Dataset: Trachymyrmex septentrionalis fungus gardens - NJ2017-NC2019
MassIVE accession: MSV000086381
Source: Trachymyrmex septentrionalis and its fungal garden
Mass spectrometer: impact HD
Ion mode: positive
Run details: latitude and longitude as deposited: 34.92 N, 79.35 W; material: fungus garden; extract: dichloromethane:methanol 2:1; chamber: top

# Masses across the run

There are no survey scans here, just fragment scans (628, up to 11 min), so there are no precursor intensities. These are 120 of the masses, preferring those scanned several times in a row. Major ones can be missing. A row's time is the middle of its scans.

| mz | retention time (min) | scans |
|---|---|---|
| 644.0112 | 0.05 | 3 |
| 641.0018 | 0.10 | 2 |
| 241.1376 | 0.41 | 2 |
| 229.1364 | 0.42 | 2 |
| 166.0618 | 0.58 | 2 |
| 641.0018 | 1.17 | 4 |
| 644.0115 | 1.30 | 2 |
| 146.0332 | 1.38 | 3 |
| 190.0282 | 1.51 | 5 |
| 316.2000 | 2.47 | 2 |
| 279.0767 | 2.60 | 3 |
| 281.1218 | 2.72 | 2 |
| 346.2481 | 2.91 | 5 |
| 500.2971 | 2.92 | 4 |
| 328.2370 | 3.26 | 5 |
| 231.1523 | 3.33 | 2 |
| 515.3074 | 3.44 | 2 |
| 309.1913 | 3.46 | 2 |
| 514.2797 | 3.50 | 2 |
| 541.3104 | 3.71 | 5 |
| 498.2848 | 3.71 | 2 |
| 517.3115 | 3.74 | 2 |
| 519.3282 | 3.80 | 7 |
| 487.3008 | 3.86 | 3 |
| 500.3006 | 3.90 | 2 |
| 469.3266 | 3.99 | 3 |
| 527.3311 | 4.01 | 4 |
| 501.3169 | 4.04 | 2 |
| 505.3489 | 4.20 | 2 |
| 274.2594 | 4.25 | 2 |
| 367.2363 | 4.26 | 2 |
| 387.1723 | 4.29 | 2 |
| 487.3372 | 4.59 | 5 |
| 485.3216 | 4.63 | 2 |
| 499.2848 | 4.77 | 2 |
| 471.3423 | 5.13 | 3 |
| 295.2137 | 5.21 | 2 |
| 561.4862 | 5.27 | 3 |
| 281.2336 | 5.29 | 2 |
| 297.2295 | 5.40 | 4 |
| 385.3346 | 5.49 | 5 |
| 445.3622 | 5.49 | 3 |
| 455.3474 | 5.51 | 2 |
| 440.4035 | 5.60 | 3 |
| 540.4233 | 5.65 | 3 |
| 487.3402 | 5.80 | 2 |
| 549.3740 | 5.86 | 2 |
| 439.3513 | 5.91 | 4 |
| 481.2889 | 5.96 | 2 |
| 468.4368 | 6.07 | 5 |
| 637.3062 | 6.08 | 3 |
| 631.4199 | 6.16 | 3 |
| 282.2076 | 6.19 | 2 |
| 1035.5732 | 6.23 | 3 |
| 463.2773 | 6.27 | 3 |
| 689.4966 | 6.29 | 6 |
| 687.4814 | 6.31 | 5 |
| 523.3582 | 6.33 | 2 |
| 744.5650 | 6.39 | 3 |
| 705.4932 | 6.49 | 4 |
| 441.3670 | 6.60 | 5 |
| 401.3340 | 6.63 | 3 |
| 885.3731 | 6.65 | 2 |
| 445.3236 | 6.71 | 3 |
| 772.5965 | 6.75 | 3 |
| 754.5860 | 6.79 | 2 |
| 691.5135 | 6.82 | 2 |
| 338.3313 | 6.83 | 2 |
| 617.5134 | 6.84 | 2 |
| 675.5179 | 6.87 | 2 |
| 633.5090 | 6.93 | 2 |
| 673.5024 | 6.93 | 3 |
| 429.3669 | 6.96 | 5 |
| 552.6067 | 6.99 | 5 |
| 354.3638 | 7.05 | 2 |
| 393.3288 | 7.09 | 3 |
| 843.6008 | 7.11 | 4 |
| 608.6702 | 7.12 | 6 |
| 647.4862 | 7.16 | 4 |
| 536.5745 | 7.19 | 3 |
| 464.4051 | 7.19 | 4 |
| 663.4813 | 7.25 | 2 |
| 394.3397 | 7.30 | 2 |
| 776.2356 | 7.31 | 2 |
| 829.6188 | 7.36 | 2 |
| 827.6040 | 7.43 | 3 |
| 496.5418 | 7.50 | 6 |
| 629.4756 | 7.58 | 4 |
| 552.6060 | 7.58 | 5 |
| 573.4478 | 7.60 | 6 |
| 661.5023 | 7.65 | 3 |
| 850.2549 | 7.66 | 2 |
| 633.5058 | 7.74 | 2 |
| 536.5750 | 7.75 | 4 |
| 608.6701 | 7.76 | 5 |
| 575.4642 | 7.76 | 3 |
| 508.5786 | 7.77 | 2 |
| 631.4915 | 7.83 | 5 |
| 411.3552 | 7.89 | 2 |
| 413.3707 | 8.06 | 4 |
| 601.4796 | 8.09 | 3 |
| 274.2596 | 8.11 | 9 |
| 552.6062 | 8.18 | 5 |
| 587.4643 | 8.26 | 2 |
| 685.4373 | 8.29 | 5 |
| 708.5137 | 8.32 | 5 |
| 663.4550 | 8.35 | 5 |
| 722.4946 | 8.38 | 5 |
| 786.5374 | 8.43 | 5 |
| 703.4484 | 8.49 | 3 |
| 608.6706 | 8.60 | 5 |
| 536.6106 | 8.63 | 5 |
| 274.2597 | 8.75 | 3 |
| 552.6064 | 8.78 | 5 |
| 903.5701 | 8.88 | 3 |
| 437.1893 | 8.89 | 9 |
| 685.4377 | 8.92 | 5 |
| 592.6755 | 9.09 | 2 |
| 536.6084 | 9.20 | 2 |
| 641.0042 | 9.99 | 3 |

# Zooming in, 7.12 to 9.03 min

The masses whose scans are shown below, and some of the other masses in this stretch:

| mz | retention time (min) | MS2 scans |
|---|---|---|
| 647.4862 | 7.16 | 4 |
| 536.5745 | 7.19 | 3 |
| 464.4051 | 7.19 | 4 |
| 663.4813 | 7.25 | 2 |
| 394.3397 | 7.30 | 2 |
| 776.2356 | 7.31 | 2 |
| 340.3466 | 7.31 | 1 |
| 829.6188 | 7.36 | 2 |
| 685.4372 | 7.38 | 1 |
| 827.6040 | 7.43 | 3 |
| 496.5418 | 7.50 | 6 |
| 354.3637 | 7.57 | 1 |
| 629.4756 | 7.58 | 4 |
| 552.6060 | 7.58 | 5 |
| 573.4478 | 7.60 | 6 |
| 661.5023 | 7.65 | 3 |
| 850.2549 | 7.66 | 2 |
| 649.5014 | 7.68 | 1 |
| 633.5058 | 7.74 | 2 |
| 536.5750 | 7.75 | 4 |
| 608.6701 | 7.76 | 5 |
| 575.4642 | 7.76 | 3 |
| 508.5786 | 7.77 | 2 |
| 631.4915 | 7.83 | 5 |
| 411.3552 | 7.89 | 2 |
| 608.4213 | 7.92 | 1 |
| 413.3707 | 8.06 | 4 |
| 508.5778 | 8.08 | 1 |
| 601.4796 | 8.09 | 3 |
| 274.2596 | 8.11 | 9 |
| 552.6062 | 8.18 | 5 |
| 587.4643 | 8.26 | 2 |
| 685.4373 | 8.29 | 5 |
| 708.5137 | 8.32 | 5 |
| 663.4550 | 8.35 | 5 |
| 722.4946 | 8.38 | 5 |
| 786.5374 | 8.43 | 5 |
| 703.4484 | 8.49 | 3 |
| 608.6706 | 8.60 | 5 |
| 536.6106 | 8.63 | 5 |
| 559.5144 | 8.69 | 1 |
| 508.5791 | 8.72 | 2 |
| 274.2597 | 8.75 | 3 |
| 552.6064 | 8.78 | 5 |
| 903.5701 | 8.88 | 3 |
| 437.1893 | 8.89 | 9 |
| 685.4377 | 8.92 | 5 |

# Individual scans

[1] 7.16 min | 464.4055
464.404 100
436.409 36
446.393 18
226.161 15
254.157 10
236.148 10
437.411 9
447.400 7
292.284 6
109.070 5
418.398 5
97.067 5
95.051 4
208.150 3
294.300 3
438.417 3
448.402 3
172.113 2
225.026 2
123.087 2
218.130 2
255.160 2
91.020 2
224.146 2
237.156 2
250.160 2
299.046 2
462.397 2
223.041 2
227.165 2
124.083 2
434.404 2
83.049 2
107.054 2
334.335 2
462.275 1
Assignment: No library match. No confident formula. Mass differences fit H2O to 446.393, CO to 436.409.

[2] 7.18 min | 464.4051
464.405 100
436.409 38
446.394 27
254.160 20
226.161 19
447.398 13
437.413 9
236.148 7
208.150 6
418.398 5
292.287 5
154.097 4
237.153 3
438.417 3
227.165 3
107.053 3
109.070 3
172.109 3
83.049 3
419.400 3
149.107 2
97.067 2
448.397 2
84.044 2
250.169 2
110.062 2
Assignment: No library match. No confident formula. Mass differences fit H2O to 446.394, CO to 436.409, CH2O2 to 418.398. Fragments with one fitting formula: 154.097 C7H12N3O+, 149.107 C9H13N2+, 83.049 C5H7O+.

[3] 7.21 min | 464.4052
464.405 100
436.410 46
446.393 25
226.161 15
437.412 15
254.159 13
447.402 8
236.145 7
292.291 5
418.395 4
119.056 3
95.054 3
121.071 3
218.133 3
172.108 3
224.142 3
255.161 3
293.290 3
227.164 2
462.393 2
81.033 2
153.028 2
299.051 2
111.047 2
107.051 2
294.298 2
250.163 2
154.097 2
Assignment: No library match. No confident formula. Mass differences fit H2O to 446.393, CO to 436.410. Fragments with one fitting formula: 172.108 C7H14N3O2+.

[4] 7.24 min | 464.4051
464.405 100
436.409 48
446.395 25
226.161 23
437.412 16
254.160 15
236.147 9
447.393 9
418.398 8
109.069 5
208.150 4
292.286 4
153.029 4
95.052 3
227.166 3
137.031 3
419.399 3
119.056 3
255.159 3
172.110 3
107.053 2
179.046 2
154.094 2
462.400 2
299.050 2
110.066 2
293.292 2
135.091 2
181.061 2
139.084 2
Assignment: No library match. No confident formula. Mass differences fit H2O to 446.395, CO to 436.409, CH2O2 to 418.398. Fragments with one fitting formula: 153.029 C6H5N2O3+.

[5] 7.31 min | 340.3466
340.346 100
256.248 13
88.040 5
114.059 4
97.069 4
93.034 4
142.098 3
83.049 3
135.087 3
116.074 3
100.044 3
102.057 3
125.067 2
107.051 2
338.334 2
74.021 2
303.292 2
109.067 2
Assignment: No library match. No confident formula. Fragments with one fitting formula: 93.034 C6H5O+, 83.049 C5H7O+.

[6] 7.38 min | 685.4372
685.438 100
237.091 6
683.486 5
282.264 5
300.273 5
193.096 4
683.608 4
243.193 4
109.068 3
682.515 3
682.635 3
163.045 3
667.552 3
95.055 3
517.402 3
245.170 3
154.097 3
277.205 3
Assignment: Composition C42H63NaO4P+; not identified further. This ion alone may not settle the call.

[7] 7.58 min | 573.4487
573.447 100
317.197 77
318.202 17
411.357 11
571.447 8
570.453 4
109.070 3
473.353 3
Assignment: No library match. Formula candidates: C31H61N2O7+, score 0.12.

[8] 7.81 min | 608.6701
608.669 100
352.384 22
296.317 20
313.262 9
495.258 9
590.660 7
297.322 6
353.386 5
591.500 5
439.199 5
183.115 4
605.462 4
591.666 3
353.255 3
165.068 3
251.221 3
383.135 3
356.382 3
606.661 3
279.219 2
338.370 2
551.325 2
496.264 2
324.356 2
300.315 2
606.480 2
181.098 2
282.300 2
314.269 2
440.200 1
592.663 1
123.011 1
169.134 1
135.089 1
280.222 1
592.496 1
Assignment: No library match. No confident formula. Fragments with one fitting formula: 169.134 C9H17N2O+.

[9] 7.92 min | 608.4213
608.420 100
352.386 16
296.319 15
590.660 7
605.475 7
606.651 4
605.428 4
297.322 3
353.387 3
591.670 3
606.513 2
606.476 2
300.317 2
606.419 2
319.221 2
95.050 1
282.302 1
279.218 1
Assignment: Ion formula probably C36H60NNaO3P+. This ion alone may not settle the call.

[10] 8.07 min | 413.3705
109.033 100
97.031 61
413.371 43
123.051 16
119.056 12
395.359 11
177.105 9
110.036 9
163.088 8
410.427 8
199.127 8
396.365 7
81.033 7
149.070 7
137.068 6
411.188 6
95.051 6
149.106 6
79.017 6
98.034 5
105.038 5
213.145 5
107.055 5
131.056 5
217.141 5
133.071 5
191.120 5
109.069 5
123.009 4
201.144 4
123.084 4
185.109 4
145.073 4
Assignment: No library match. No confident formula. Mass differences fit H2O to 395.359. Fragments with one fitting formula: 81.033 C5H5O+.

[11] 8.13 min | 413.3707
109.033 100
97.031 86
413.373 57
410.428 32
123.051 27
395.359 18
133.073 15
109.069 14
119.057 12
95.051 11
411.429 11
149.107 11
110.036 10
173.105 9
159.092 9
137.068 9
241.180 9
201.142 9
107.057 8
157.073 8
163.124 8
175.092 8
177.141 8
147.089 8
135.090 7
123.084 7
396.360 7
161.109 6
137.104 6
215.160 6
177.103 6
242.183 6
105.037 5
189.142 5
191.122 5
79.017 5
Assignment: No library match. No confident formula. Mass differences fit H2O to 395.359. Fragments with one fitting formula: 159.092 C10H11N2+.

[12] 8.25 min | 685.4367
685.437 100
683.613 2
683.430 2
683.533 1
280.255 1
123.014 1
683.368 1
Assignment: Composition C42H63NaO4P+; not identified further. This ion alone may not settle the call.

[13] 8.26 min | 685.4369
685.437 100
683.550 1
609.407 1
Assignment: Composition C42H63NaO4P+; not identified further. This ion alone may not settle the call.

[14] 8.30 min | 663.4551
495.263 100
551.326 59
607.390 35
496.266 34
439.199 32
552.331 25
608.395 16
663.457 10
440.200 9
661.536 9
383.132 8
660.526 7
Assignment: Composition C42H64O4P+; not identified further. A better scan would help confirm this.

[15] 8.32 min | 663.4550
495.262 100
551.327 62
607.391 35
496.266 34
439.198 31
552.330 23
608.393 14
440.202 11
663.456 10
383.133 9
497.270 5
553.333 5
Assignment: Composition C42H64O4P+; not identified further. A better scan would help confirm this.

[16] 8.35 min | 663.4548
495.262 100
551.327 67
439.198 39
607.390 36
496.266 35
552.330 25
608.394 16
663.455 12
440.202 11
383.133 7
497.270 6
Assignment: Composition C42H64O4P+; not identified further. A better scan would help confirm this.

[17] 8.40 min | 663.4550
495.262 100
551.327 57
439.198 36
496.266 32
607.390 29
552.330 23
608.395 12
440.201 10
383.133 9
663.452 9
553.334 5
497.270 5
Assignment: Composition C42H64O4P+; not identified further. A better scan would help confirm this.

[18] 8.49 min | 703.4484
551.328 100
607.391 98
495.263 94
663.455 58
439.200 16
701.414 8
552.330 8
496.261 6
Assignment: Ion formula probably C42H65NaO5P+.
Annotated peaks: 663.455 C42H64O4P+ (loss of HNaO); 607.391 C38H56O4P+ (loss of C4H9NaO); 495.263 C28H41NaO4P+; 439.200 C24H33NaO4P+

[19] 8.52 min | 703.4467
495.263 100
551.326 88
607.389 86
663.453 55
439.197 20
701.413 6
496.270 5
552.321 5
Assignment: Ion formula probably C42H65NaO5P+.
Annotated peaks: 551.326 C32H49NaO4P+; 495.263 C28H41NaO4P+

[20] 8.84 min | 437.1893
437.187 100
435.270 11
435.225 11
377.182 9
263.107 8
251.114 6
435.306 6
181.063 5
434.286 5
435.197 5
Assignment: Ion formula probably C25H29N2O3S+. A better scan would help confirm this.

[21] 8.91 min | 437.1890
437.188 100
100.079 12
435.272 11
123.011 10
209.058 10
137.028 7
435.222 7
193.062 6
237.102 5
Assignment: Ion formula probably C25H29N2O3S+. A better scan would help confirm this.

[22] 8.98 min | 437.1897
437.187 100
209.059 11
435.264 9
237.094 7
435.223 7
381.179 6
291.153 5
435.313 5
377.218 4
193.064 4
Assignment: Ion formula probably C25H29N2O3S+. A better scan would help confirm this.

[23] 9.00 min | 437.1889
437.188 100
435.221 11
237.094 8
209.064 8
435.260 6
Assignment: Ion formula probably C25H29N2O3S+. A better scan would help confirm this.

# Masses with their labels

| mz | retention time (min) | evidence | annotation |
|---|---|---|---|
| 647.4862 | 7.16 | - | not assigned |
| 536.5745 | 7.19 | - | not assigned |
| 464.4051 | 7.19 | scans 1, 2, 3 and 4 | not assigned |
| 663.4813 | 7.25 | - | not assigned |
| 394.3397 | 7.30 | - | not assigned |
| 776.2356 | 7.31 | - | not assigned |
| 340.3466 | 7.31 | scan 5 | not assigned |
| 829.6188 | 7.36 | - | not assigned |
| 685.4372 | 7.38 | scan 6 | probably C42H63NaO4P+ |
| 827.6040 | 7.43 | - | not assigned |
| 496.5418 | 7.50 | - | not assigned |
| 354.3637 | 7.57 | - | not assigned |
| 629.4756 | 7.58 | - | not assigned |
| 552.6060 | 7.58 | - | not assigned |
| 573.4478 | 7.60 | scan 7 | not assigned |
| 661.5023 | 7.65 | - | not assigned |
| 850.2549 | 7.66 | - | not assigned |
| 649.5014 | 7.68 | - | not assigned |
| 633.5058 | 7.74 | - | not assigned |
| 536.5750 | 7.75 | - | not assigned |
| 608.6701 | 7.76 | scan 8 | not assigned |
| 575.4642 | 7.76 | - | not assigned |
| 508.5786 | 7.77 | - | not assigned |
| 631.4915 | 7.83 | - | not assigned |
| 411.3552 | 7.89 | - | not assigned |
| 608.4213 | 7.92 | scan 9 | tentatively C36H60NNaO3P+ |
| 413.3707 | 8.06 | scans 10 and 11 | not assigned |
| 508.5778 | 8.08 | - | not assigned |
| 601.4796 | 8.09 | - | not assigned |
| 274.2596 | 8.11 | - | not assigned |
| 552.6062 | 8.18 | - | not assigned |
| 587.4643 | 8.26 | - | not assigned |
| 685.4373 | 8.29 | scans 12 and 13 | probably C42H63NaO4P+ |
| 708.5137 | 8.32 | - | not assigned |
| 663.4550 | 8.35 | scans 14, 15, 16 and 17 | probably C42H64O4P+ |
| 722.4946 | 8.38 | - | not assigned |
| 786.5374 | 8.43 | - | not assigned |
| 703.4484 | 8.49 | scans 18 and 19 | tentatively C42H65NaO5P+ |
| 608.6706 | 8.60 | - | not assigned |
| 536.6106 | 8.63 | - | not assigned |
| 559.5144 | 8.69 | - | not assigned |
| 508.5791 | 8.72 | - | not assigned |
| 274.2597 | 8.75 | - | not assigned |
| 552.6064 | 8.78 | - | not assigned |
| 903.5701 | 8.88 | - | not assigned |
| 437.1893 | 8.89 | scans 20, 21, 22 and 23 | tentatively C25H29N2O3S+ |
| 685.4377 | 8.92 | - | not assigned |